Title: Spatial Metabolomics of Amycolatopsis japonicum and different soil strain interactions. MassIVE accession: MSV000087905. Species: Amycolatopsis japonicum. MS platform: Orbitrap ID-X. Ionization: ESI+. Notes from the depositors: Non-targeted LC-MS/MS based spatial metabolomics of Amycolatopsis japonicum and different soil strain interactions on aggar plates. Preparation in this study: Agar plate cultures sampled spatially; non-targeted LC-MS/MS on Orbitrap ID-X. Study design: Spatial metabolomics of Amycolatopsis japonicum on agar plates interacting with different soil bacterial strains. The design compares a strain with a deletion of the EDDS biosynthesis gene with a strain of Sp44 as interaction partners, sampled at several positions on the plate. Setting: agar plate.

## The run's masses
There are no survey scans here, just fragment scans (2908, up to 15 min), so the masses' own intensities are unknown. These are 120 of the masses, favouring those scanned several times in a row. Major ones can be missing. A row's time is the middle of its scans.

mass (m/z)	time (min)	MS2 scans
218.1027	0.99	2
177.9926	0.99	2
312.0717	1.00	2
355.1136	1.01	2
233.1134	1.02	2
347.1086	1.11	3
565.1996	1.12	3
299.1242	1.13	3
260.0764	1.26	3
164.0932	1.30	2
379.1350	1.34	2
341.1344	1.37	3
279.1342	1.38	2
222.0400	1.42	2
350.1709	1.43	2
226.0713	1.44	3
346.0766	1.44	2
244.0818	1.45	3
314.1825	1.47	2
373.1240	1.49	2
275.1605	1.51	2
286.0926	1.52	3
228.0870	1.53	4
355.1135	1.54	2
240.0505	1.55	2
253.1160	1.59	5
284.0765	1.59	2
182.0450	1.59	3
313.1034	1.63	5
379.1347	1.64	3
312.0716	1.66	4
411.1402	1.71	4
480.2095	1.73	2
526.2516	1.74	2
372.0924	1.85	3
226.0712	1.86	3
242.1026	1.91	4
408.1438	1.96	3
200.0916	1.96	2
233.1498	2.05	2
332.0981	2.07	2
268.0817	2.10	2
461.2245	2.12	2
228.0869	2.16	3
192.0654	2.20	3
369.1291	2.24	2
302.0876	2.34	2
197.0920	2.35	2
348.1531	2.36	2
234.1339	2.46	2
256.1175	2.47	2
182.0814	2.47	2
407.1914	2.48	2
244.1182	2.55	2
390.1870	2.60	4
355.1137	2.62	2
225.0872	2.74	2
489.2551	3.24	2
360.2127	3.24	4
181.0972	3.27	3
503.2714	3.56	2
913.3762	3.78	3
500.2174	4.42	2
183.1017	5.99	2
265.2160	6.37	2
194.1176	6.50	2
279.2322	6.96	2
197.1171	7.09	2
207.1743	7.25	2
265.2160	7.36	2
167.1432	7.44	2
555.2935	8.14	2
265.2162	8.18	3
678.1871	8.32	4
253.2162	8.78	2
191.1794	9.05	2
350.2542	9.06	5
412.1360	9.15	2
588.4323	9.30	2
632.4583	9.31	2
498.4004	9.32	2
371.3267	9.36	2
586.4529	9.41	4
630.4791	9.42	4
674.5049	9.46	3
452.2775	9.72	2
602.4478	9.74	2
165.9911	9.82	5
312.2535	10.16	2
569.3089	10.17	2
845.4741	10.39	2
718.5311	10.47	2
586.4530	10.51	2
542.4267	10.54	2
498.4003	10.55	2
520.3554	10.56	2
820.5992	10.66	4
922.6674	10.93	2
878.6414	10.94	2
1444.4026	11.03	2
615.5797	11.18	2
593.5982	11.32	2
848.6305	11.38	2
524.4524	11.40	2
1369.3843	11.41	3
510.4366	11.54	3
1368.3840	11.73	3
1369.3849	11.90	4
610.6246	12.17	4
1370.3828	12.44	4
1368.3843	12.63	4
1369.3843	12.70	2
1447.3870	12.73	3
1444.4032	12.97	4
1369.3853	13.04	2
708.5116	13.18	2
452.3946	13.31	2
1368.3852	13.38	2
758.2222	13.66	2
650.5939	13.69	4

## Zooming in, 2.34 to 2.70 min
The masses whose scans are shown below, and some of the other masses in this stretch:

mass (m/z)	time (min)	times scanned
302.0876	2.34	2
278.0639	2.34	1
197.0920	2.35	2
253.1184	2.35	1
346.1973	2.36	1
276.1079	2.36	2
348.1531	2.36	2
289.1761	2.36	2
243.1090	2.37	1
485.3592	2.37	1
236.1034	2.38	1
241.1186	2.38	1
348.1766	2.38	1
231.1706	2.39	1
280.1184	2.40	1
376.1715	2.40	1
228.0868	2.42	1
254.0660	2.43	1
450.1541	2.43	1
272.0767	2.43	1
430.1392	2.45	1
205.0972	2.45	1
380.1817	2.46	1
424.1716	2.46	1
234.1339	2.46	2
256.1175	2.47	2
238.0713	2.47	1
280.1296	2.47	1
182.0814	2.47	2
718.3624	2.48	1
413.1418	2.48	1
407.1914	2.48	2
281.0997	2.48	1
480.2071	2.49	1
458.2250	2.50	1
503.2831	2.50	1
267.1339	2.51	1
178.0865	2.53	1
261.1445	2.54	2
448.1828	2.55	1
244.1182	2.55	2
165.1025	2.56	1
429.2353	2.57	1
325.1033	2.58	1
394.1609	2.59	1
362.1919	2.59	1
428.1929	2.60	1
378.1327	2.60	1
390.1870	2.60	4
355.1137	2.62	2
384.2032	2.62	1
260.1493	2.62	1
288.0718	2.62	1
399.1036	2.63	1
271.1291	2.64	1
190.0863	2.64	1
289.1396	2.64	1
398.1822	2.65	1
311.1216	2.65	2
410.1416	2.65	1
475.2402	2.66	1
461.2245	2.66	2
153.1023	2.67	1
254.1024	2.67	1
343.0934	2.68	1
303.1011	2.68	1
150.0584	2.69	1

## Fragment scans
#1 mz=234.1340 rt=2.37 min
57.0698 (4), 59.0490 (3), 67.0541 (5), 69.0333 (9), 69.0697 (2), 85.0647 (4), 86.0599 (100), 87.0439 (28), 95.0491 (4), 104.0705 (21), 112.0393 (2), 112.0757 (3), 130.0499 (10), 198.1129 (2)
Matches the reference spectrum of Hopantenic acid. Formula C10H19NO5, ion [M+H]+, structure CC(C)(CO)C(O)C(=O)NCCCC(=O)O. Class: Carboxylic acids and derivatives.
Fragment ions:
- 57.0698 C4H9+
- 59.0490 C3H7O+
- 67.0541 C5H7+
- 69.0333 C4H5O+
- 69.0697 C5H9+
- 85.0647 C5H9O+
- 86.0599 C4H8NO+
- 87.0439 C4H7O2+ from *CCCC(=O)O
- 95.0491 C6H7O+
- 104.0705 C4H10NO2+ from *NCCCC(=O)O
- 112.0393 C5H6NO2+
- 112.0757 C6H10NO+
- 130.0499 C5H8NO3+ from *C(=O)NCCCC(=O)O
- 198.1129 C10H16NO3+ (2 H2O lost)

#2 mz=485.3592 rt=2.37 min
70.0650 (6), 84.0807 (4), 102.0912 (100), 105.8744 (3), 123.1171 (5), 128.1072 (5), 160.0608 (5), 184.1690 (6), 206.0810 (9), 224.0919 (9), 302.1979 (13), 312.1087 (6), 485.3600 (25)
Likely CC1(C)CC(OC(=O)CCC(=O)OC2CC(C)(C)N(CCO)C(C)(C)C2)CC(C)(C)N1CCO (C26H48N2O6, [M+H]+). Class: Piperidines.
Ranked candidates for C26H48N2O6 [M+H]+:
- CC1(C)CC(OC(=O)CCC(=O)OC2CC(C)(C)N(CCO)C(C)(C)C2)CC(C)(C)N1CCO (0.70)
- CCON1C(C)(C)CC(OC(=O)CCC(=O)OC2CC(C)(C)N(OCC)C(C)(C)C2)CC1(C)C (0.04)
- other (0.26)
Fragment ions:
- 70.0650 C4H8N+
- 84.0807 C5H10N+ tetrahydropyridinium (piperidine type)
- 102.0912 C5H12NO+
- 123.1171 C9H15+
- 128.1072 C7H14NO+
- 160.0608 C6H10NO4+
- 184.1690 C11H22NO+ from *C1CC(C)(C)N(CCO)C(C)(C)C1
- 206.0810 C11H12NO3+
- 224.0919 C11H14NO4+
- 485.3600 precursor

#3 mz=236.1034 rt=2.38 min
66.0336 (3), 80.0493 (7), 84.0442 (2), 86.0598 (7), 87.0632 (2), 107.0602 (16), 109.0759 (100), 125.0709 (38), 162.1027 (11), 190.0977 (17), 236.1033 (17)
Likely formula C11H13N3O3 ([M+H]+, ion C11H14N3O3+).
Ranked candidates for C11H13N3O3 [M+H]+:
- Cc1cnc(CN2C(=O)CCC2C(=O)O)cn1 (in silico) (0.14)
- Cc1nccnc1CN1C(=O)CCC1C(=O)O (in silico) (0.03)
- other (0.83)
Fragment ions:
- 80.0493 C5H6N+
- 86.0598 C4H8NO+
- 107.0602 C6H7N2+
- 109.0759 C6H9N2+
- 125.0709 C6H9N2O+
- 162.1027 C9H12N3+ (C2H2O3 lost)
- 190.0977 C10H12N3O+ (CH2O2 lost)
- 236.1033 precursor

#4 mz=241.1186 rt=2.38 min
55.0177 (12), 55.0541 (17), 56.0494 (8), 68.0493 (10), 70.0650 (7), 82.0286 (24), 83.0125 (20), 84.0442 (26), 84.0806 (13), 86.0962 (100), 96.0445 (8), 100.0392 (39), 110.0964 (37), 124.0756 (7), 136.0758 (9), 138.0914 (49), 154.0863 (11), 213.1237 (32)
The ion is C11H17N2O4+. Class: Carboxylic acids and derivatives.
Fragment ions:
- 55.0177 C3H3O+
- 55.0541 C4H7+
- 56.0494 C3H6N+
- 68.0493 C4H6N+
- 70.0650 C4H8N+
- 82.0286 C4H4NO+
- 83.0125 C4H3O2+
- 84.0442 C4H6NO+
- 84.0806 C5H10N+
- 86.0962 C5H12N+
- 96.0445 C5H6NO+
- 100.0392 C4H6NO2+
- 110.0964 C7H12N+
- 124.0756 C7H10NO+
- 136.0758 C8H10NO+
- 138.0914 C8H12NO+
- 154.0863 C8H12NO2+ (C3H5NO2 lost)
- 213.1237 C10H17N2O3+ (CO lost)

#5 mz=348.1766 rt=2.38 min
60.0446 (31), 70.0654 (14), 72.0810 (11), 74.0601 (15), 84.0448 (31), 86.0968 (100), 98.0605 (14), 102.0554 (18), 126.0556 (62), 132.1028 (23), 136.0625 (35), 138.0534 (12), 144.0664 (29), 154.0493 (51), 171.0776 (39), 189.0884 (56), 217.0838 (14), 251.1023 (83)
Likely formula C14H25N3O7 ([M+H]+, ion C14H26N3O7+).
Fragment ions:
- 60.0446 C2H6NO+
- 70.0654 C4H8N+
- 72.0810 C4H10N+
- 74.0601 C3H8NO+
- 84.0448 C4H6NO+
- 86.0968 C5H12N+
- 98.0605 C5H8NO+
- 102.0554 C4H8NO2+
- 126.0556 C6H8NO2+
- 136.0625 C7H8N2O+•
- 154.0493 C7H8NO3+
- 189.0884 C10H11N3O+•
- 217.0838 C11H11N3O2+•
- 251.1023 C12H15N2O4+

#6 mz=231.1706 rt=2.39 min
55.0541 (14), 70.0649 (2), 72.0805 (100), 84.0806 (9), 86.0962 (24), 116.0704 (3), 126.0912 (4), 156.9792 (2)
Putatively ValylIsoleucine (C11H22N2O3, [M+H]+): CCC(C)C(NC(=O)C(N)C(C)C)C(=O)O Regioisomers cannot be ruled out by MS2.
Fragment ions:
- 55.0541 C4H7+
- 70.0649 C4H8N+
- 72.0805 C4H10N+
- 84.0806 C5H10N+
- 86.0962 C5H12N+
- 116.0704 C5H10NO2+

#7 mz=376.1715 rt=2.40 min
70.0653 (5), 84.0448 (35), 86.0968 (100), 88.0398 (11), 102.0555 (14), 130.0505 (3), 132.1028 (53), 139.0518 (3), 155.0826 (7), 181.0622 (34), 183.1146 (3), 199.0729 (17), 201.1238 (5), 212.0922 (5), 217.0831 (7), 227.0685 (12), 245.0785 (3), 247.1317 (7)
Tentatively Glu-Asp-Ile, CCC(C)C(NC(=O)C(CC(=O)O)NC(=O)C(N)CCC(=O)O)C(=O)O or a related isomer (C15H25N3O8, [M+H]+). Class: Polypeptides.
Ranked candidates for C15H25N3O8 [M+H]+:
- Glu-Asp-Ile, CCC(C)C(NC(=O)C(CC(=O)O)NC(=O)C(N)CCC(=O)O)C(=O)O (0.28)
- Glu-Asp-Leu, CC(C)CC(NC(=O)C(CC(=O)O)NC(=O)C(N)CCC(=O)O)C(=O)O (0.05)
- other (0.67)
Fragment ions:
- 70.0653 C4H8N+
- 84.0448 C4H6NO+
- 86.0968 C5H12N+
- 88.0398 C3H6NO2+
- 102.0555 C4H8NO2+
- 181.0622 C11H7N3+•
- 199.0729 C11H9N3O+•
- 201.1238 C9H17N2O3+
- 212.0922 C10H14NO4+
- 227.0685 C12H9N3O2+•

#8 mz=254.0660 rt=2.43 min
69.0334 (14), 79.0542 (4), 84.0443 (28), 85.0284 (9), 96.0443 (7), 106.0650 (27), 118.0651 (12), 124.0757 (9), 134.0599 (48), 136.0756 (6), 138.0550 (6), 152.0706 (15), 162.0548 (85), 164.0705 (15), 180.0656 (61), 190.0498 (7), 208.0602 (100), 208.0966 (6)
The ion is C11H12NO6+. Class: Carboxylic acids and derivatives.
Fragment ions:
- 69.0334 C4H5O+
- 79.0542 C6H7+
- 84.0443 C4H6NO+
- 85.0284 C4H5O2+
- 96.0443 C5H6NO+
- 106.0650 C7H8N+
- 118.0651 C8H8N+
- 124.0757 C7H10NO+
- 134.0599 C8H8NO+
- 136.0756 C8H10NO+
- 138.0550 C7H8NO2+
- 152.0706 C8H10NO2+
- 162.0548 C9H8NO2+ (C2H4O4 lost)
- 164.0705 C9H10NO2+ (C2H2O4 lost)
- 180.0656 C9H10NO3+ (C2H2O3 lost)
- 190.0498 C10H8NO3+ (CH2O2 + H2O lost)
- 208.0602 C10H10NO4+ (CH2O2 lost)

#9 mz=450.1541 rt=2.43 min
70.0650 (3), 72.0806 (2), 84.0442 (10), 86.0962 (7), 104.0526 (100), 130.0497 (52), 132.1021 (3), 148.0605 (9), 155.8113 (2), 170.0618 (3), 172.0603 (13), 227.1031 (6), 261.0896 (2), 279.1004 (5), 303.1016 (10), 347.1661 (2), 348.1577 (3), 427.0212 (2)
Fragments with one fitting formula: 172.0603 C7H10NO4+, 148.0605 C5H10NO4+, 130.0497 C5H8NO3+, 86.0962 C5H12N+, 84.0442 C4H6NO+. Formula candidates: C17H28N3O9S+, score 0.41.

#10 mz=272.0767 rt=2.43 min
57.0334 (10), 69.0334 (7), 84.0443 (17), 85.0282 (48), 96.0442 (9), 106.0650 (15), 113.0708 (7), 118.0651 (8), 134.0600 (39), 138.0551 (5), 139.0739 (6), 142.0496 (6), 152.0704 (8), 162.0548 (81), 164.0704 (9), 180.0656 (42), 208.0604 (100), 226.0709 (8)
Likely formula C11H13NO7 ([M+H]+, ion C11H14NO7+).
Fragment ions:
- 57.0334 C3H5O+
- 69.0334 C4H5O+
- 84.0443 C4H6NO+
- 85.0282 C4H5O2+
- 96.0442 C5H6NO+
- 106.0650 C7H8N+
- 118.0651 C8H8N+
- 134.0600 C8H8NO+
- 138.0551 C7H8NO2+
- 142.0496 C6H8NO3+
- 152.0704 C8H10NO2+
- 162.0548 C9H8NO2+
- 164.0704 C9H10NO2+
- 180.0656 C9H10NO3+ (C2H4O4 lost)
- 208.0604 C10H10NO4+ (CH2O2 + H2O lost)
- 226.0709 C10H12NO5+ (CH2O2 lost)

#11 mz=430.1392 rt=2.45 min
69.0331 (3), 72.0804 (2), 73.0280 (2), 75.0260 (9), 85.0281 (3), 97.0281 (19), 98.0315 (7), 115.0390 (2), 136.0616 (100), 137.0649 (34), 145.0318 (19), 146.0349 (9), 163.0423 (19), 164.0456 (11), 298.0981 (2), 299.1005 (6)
Likely formula C16H23N5O7S ([M+H]+, ion C16H24N5O7S+). Class: 5'-deoxyribonucleosides.
Ranked candidates for C16H23N5O7S [M+H]+:
- CSCC1OC(n2cnc3c(NC4OC(CO)C(O)C4O)ncnc32)C(O)C1O (in silico) (0.20)
- other (0.80)
Fragment ions:
- 75.0260 C3H7S+
- 97.0281 C5H5O2+
- 136.0616 C5H6N5+
- 145.0318 C6H9O2S+
- 146.0349 C7H4N3O+
- 163.0423 C6H11O3S+
- 164.0456 C7H6N3O2+

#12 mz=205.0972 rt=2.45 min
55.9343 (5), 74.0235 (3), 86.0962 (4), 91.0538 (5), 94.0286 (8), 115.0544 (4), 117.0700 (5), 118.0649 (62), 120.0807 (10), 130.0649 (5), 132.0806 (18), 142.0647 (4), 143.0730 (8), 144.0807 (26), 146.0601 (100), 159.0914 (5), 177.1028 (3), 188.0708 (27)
Likely formula C11H12N2O2 ([M+H]+, ion C11H13N2O2+). Class: Indoles and derivatives.
Fragment ions:
- 91.0538 C7H7+
- 94.0286 C5H4NO+
- 115.0544 C9H7+ (C2H6N2O2 lost)
- 117.0700 C9H9+ (C2H4N2O2 lost)
- 118.0649 C8H8N+ (C3H5NO2 lost)
- 120.0807 C8H10N+ (C3H3NO2 lost)
- 130.0649 C9H8N+ (C2H5NO2 lost)
- 132.0806 C9H10N+ (C2H3NO2 lost)
- 142.0647 C10H8N+ (CH5NO2 lost)
- 144.0807 C10H10N+ (CH3NO2 lost)
- 146.0601 C9H8NO+ (C2H5NO lost)
- 159.0914 C10H11N2+ (CH2O2 lost)
- 188.0708 C11H10NO2+ (NH3 lost)

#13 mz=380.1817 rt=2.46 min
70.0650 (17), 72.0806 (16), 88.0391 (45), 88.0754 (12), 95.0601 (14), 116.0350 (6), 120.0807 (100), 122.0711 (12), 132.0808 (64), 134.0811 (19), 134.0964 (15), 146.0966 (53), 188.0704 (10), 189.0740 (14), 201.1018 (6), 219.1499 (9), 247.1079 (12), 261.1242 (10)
Tentatively Phe-Asp-Val, CC(C)C(NC(=O)C(CC(=O)O)NC(=O)C(N)Cc1ccccc1)C(=O)O or a related isomer (C18H25N3O6, [M+H]+).
Fragment ions:
- 70.0650 C4H8N+
- 72.0806 C4H10N+
- 88.0391 C3H6NO2+
- 88.0754 C4H10NO+
- 95.0601 C5H7N2+
- 116.0350 C4H6NO3+
- 120.0807 C8H10N+
- 122.0711 C6H8N3+
- 132.0808 C9H10N+
- 134.0811 C5H12NO3+
- 134.0964 C9H12N+
- 146.0966 C10H12N+
- 188.0704 C11H10NO2+
- 201.1018 C12H13N2O+
- 247.1079 C13H15N2O3+

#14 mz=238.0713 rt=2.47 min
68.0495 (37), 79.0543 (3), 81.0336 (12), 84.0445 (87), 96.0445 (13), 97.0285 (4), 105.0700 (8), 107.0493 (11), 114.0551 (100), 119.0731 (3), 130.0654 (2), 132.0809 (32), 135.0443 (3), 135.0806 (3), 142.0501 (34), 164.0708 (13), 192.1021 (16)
[M+H]+ of C11H11NO5; best candidate, uncertain: O=C(CN1C(=O)CCC1C(=O)O)c1ccco1. Class: Carboxylic acids and derivatives.
Ranked candidates for C11H11NO5 [M+H]+:
- O=C(CN1C(=O)CCC1C(=O)O)c1ccco1 (0.53)
- other (0.47)
Fragment ions:
- 68.0495 C4H6N+
- 81.0336 C5H5O+
- 84.0445 C4H6NO+
- 96.0445 C5H6NO+
- 105.0700 C8H9+
- 107.0493 C7H7O+
- 114.0551 C5H8NO2+
- 132.0809 C9H10N+
- 142.0501 C6H8NO3+ (C5H4O2 lost)
- 164.0708 C9H10NO2+ (C2H2O3 lost)

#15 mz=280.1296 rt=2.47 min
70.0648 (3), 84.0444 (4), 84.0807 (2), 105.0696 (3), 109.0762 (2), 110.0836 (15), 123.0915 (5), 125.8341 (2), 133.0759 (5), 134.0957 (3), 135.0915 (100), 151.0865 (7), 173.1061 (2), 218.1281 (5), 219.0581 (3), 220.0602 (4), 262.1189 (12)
Level 4: C13H17N3O4 | [M+H]+.
Fragment ions:
- 84.0444 C4H6NO+
- 123.0915 C7H11N2+
- 133.0759 C8H9N2+
- 135.0915 C8H11N2+
- 151.0865 C8H11N2O+
- 218.1281 C12H16N3O+ (CH2O3 lost)
- 220.0602 C11H10NO4+ (C2H8N2 lost)
- 262.1189 C13H16N3O3+ (H2O lost)

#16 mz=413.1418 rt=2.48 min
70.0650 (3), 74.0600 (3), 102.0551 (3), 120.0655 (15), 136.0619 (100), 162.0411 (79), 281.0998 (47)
N6-Threonylcarbamoyladenosine, C15H20N6O8, [M+H]+, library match (level 2). SMILES CC(O)C(NC(=O)Nc1ncnc2c1ncn2C1OC(CO)C(O)C1O)C(=O)O. Compound class: Nucleosides, nucleotides, and analogues > Purine nucleosides.
Fragment ions:
- 74.0600 C3H8NO+
- 102.0551 C4H8NO2+
- 120.0655 C4H10NO3+ from *NC(C(=O)O)C(C)O
- 136.0619 C5H6N5+ protonated adenine
- 162.0411 C6H4N5O+
- 281.0998 C10H13N6O4+ from *n1cnc2c(NC(=O)NC(C(=O)O)C(C)O)ncnc21

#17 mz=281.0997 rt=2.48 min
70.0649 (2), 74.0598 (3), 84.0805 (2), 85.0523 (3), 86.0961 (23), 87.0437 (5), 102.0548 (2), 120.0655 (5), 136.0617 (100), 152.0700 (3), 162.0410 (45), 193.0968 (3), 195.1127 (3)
[M+H]+ of C10H12N6O4; best candidate, uncertain: 3-hydroxy-2-(7H-purin-6-ylcarbamoylamino)butanoic acid, CC(O)C(NC(=O)Nc1ncnc2nc[nH]c12)C(=O)O.
Ranked candidates for C10H12N6O4 [M+H]+:
- 3-hydroxy-2-(7H-purin-6-ylcarbamoylamino)butanoic acid, CC(O)C(NC(=O)Nc1ncnc2nc[nH]c12)C(=O)O (0.64)
- other (0.36)
Fragment ions:
- 87.0437 C4H7O2+
- 120.0655 C4H10NO3+
- 136.0617 C5H6N5+
- 162.0410 C6H4N5O+

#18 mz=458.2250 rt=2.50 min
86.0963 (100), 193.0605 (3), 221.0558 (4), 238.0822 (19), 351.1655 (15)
Fragments with one fitting formula: 86.0963 C5H12N+. Often a marker: 86.0963 (leucine or isoleucine immonium); isomers are possible.

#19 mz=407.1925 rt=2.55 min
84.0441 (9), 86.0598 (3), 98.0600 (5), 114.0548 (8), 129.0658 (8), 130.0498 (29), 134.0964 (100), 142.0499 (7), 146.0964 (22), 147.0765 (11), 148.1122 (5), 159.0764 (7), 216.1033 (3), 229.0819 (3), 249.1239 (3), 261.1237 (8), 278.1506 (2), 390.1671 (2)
Formula candidates: C19H27N4O6+, score 0.84. If right, neutral C19H26N4O6, [M+H]+. Assuming C19H27N4O6+: assigned ions: 261.1237 C14H17N2O3+, 159.0764 C6H11N2O3+, 148.1122 C10H14N+, 147.0765 C5H11N2O3+, 146.0964 C10H12N+, 142.0499 C6H8NO3+, 134.0964 C9H12N+, 130.0498 C5H8NO3+, 129.0658 C5H9N2O2+, 114.0548 C5H8NO2+, 98.0600 C5H8NO+, 84.0441 C4H6NO+.

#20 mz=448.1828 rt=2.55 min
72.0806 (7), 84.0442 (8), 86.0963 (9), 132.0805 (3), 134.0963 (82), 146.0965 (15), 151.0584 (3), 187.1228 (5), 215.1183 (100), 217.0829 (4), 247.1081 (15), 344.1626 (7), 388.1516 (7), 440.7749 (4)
Best ion formula, uncertain: C20H26N5O7+. The call may need more than this one scan.
Ranked candidates for C20H25N5O7 [M+H]+:
- NC(Cc1cnc[nH]1)C(=O)NC(Cc1ccc(O)cc1)C(=O)NC(CCC(=O)O)C(=O)O (0.35)
- other (0.65)
Fragment ions:
- 72.0806 C4H10N+
- 84.0442 C4H6NO+
- 86.0963 C5H12N+
- 134.0963 C9H12N+
- 146.0965 C10H12N+
- 187.1228 C12H15N2+
- 215.1183 C13H15N2O+
- 247.1081 C13H15N2O3+

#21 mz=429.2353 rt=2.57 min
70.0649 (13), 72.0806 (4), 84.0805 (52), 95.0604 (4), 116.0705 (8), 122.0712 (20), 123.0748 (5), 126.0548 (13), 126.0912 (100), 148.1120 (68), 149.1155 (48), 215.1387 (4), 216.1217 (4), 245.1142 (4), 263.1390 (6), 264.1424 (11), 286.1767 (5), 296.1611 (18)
Fragments with one fitting formula: 148.1120 C10H14N+, 126.0912 C7H12NO+, 126.0548 C6H8NO2+, 122.0712 C6H8N3+, 116.0705 C5H10NO2+, 84.0805 C5H10N+, 70.0649 C4H8N+. Often a marker: 84.0805 (lysine or pipecolate immonium); isomers are possible.

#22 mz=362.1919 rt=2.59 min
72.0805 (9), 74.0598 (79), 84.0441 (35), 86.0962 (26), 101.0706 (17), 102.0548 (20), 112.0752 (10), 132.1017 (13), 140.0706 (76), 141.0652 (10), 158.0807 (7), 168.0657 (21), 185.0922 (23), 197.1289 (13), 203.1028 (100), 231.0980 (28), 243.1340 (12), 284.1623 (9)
Likely formula C15H27N3O7 ([M+H]+, ion C15H28N3O7+).
Ranked candidates for C15H27N3O7 [M+H]+:
- Thr-Glu-Leu, CC(C)CC(NC(=O)C(CCC(=O)O)NC(=O)C(N)C(C)O)C(=O)O (0.25)
- Thr-Glu-Ile, CCC(C)C(NC(=O)C(CCC(=O)O)NC(=O)C(N)C(C)O)C(=O)O (0.09)
- other (0.66)
Fragment ions:
- 72.0805 C4H10N+
- 74.0598 C3H8NO+
- 84.0441 C4H6NO+
- 86.0962 C5H12N+
- 101.0706 C4H9N2O+
- 102.0548 C4H8NO2+
- 112.0752 C6H10NO+
- 132.1017 C6H14NO2+
- 140.0706 C7H10NO2+
- 141.0652 C6H9N2O2+
- 158.0807 C7H12NO3+
- 168.0657 C8H10NO3+
- 185.0922 C8H13N2O3+
- 197.1289 C10H17N2O2+
- 203.1028 C8H15N2O4+
- 231.0980 C9H15N2O5+
- 243.1340 C11H19N2O4+

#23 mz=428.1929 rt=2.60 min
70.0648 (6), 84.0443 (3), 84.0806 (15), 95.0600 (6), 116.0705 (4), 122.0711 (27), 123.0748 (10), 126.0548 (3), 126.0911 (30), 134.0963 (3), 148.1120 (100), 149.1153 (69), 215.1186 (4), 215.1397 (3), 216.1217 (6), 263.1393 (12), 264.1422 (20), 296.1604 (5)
Fragments with one fitting formula: 148.1120 C10H14N+, 126.0911 C7H12NO+, 122.0711 C6H8N3+, 95.0600 C5H7N2+, 84.0806 C5H10N+, 70.0648 C4H8N+. Formula candidates: C21H26N5O5+, score 0.49.

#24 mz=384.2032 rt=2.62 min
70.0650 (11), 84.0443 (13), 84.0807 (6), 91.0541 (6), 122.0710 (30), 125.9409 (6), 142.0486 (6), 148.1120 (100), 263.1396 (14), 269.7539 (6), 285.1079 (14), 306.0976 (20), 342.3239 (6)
Formula candidates: C20H26N5O3+, score 0.66. If right, neutral C20H25N5O3, [M+H]+. Assuming C20H26N5O3+: assigned ions: 263.1396 C14H19N2O3+, 148.1120 C10H14N+, 122.0710 C6H8N3+, 91.0541 C7H7+, 84.0807 C5H10N+, 84.0443 C4H6NO+, 70.0650 C4H8N+.

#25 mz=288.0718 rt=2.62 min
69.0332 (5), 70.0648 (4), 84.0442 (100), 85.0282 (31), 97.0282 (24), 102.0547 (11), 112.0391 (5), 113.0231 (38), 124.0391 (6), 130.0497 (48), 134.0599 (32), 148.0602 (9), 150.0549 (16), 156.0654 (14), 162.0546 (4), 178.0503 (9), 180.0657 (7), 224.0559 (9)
Likely formula C11H13NO8 ([M+H]+, ion C11H14NO8+). Class: Carboxylic acids and derivatives.
Fragment ions:
- 69.0332 C4H5O+
- 70.0648 C4H8N+
- 84.0442 C4H6NO+
- 85.0282 C4H5O2+
- 97.0282 C5H5O2+
- 102.0547 C4H8NO2+
- 112.0391 C5H6NO2+
- 113.0231 C5H5O3+
- 124.0391 C6H6NO2+
- 130.0497 C5H8NO3+
- 134.0599 C8H8NO+
- 148.0602 C5H10NO4+
- 150.0549 C8H8NO2+
- 156.0654 C7H10NO3+
- 162.0546 C9H8NO2+
- 178.0503 C9H8NO3+
- 180.0657 C9H10NO3+
- 224.0559 C10H10NO5+ (CH2O2 + H2O lost)

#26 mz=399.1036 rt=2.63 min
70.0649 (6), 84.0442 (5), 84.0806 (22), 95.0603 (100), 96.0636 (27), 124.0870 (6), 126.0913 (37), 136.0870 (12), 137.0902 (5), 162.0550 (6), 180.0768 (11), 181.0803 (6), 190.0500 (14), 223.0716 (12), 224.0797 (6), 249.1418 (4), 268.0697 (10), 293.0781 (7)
Mass differences fit C6H8O6 to 223.0716. Fragments with one fitting formula: 136.0870 C7H10N3+, 126.0913 C7H12NO+, 124.0870 C6H10N3+, 95.0603 C5H7N2+, 84.0806 C5H10N+, 70.0649 C4H8N+. Often a marker: 84.0806 (lysine or pipecolate immonium); isomers are possible.

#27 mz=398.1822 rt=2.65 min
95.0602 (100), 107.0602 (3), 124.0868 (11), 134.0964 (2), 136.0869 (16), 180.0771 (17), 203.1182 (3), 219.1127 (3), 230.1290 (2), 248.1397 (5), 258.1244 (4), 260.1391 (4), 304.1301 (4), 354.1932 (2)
Likely formula C20H23N5O4 ([M+H]+, ion C20H24N5O4+).
Fragment ions:
- 95.0602 C5H7N2+
- 124.0868 C6H10N3+
- 136.0869 C7H10N3+
- 180.0771 C8H10N3O2+
- 248.1397 C13H18N3O2+

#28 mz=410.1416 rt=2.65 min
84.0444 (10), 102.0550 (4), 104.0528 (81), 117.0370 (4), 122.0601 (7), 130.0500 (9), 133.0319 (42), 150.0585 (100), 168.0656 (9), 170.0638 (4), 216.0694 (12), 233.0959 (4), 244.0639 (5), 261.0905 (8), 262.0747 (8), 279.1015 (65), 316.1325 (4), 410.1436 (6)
Tentatively Glu-Met-Met, CSCCC(NC(=O)C(CCSC)NC(=O)C(N)CCC(=O)O)C(=O)O or a related isomer (C15H27N3O6S2, [M+H]+). Class: Carboxylic acids and derivatives.
Fragment ions:
- 84.0444 C4H6NO+
- 102.0550 C4H8NO2+
- 104.0528 C4H10NS+
- 122.0601 C7H8NO+
- 130.0500 C5H8NO3+
- 133.0319 C5H9O2S+
- 150.0585 C5H12NO2S+
- 168.0656 C8H10NO3+
- 170.0638 C8H12NOS+
- 216.0694 C9H14NO3S+
- 233.0959 C9H17N2O3S+
- 244.0639 C10H14NO4S+
- 261.0905 C10H17N2O4S+
- 262.0747 C10H16NO5S+
- 279.1015 C10H19N2O5S+
- 410.1436 precursor

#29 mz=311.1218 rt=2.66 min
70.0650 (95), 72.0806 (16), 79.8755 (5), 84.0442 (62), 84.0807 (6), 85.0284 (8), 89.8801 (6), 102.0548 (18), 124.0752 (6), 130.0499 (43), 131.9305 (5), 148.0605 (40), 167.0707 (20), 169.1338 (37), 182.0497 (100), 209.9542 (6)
Likely formula C12H20N2O6 ([M+Na]+, ion C12H20N2NaO6+). Class: Carboxylic acids and derivatives. This scan alone may not settle the call.
Ranked candidates for C12H20N2O6 [M+Na]+:
- CC(=O)NC(CCC(=O)NC(C(=O)O)C(C)C)C(=O)O (in silico) (0.17)
- CCCC(NC(=O)CCC(NC(C)=O)C(=O)O)C(=O)O (0.08)
- other (0.75)
Fragment ions:
- 70.0650 C4H8N+
- 72.0806 C4H10N+
- 84.0442 C4H6NO+
- 84.0807 C5H10N+
- 85.0284 C4H5O2+
- 102.0548 C4H8NO2+
- 124.0752 C7H10NO+
- 130.0499 C5H8NO3+
- 148.0605 C5H10NO4+
- 167.0707 C9H11O3+
- 169.1338 C9H17N2O+

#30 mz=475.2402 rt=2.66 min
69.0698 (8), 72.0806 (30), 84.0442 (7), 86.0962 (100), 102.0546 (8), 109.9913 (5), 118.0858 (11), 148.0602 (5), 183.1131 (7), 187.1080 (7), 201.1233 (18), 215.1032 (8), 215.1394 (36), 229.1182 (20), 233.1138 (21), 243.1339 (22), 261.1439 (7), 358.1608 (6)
Best ion formula, uncertain: C20H35N4O9+.
Fragment ions:
- 69.0698 C5H9+
- 72.0806 C4H10N+
- 84.0442 C4H6NO+
- 86.0962 C5H12N+
- 102.0546 C4H8NO2+
- 118.0858 C5H12NO2+
- 148.0602 C5H10NO4+
- 183.1131 C9H15N2O2+
- 187.1080 C8H15N2O3+
- 201.1233 C9H17N2O3+
- 215.1032 C9H15N2O4+
- 215.1394 C10H19N2O3+
- 229.1182 C10H17N2O4+
- 233.1138 C9H17N2O5+
- 243.1339 C11H19N2O4+
- 261.1439 C11H21N2O5+
- 358.1608 C15H24N3O7+

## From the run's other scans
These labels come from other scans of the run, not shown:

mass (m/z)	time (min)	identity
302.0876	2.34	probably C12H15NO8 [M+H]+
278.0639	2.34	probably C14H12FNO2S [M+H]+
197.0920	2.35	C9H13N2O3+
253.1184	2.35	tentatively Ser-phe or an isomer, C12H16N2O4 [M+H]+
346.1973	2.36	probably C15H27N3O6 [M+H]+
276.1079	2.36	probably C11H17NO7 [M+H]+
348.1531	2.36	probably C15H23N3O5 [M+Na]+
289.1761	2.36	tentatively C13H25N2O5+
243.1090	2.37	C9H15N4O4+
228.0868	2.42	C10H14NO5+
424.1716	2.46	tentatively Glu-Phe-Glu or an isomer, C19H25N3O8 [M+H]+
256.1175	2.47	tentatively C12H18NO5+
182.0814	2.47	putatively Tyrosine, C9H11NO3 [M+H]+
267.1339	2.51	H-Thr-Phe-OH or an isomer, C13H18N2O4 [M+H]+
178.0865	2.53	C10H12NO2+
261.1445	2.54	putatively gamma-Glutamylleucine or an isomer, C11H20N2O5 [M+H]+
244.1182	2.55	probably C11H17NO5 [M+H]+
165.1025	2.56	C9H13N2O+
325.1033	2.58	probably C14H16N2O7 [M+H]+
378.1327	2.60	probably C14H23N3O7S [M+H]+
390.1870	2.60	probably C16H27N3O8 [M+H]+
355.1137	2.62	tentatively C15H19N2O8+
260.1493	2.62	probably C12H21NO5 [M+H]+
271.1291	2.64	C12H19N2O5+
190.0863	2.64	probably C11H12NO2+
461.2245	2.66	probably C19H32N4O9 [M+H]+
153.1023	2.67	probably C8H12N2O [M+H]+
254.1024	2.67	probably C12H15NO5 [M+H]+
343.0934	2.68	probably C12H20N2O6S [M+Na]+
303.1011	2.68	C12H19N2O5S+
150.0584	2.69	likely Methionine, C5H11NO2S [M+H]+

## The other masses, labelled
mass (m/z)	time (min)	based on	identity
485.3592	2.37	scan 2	likely CC1(C)CC(OC(=O)CCC(=O)OC2CC(C)(C)N(CCO)C(C)(C)C2)CC(C)(C)N1CCO, C26H48N2O6 [M+H]+, usually a lab contaminant
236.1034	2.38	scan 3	probably C11H13N3O3 [M+H]+
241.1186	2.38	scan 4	C11H17N2O4+
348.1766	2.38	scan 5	probably C14H25N3O7 [M+H]+
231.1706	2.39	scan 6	putatively ValylIsoleucine or an isomer, C11H22N2O3 [M+H]+
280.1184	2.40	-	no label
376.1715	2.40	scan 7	tentatively Glu-Asp-Ile or an isomer, C15H25N3O8 [M+H]+
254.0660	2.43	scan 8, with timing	probably [M+H-H2O]+ of the molecule that gives 272.0767 (C11H13NO7)
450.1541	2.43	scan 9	no label
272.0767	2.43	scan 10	probably C11H13NO7 [M+H]+
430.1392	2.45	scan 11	probably C16H23N5O7S [M+H]+
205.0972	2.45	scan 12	probably C11H12N2O2 [M+H]+
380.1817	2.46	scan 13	tentatively Phe-Asp-Val or an isomer, C18H25N3O6 [M+H]+
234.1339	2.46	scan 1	putatively Hopantenic acid, C10H19NO5 [M+H]+
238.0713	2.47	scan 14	tentatively O=C(CN1C(=O)CCC1C(=O)O)c1ccco1, C11H11NO5 [M+H]+
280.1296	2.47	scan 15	probably C13H17N3O4 [M+H]+
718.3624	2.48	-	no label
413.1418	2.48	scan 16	putatively N6-Threonylcarbamoyladenosine, C15H20N6O8 [M+H]+
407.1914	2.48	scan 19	no label
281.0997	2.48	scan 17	tentatively 3-hydroxy-2-(7H-purin-6-ylcarbamoylamino)butanoic acid, C10H12N6O4 [M+H]+
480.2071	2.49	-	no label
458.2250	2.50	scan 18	no label
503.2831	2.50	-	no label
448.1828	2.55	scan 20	tentatively C20H26N5O7+
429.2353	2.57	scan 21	no label
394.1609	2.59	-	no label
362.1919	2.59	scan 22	probably C15H27N3O7 [M+H]+
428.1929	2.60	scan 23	no label
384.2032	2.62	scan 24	no label
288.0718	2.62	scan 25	probably C11H13NO8 [M+H]+
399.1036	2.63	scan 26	no label
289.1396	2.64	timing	probably [M+H]+ of the molecule that gives 311.1216 (C12H20N2O6)
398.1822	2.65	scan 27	probably C20H23N5O4 [M+H]+
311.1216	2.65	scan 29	probably C12H20N2O6 [M+Na]+
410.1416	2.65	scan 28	tentatively Glu-Met-Met or an isomer, C15H27N3O6S2 [M+H]+
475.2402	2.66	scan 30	tentatively C20H35N4O9+

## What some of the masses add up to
- At 2.43 min, 2 masses probably come from one molecule, C11H13NO7: 272.0767 [M+H]+ and 254.0660 [M+H-H2O]+.
- At 2.65 min, 2 masses probably come from one molecule, C12H20N2O6: 311.1216 [M+Na]+ and 289.1396 [M+H]+.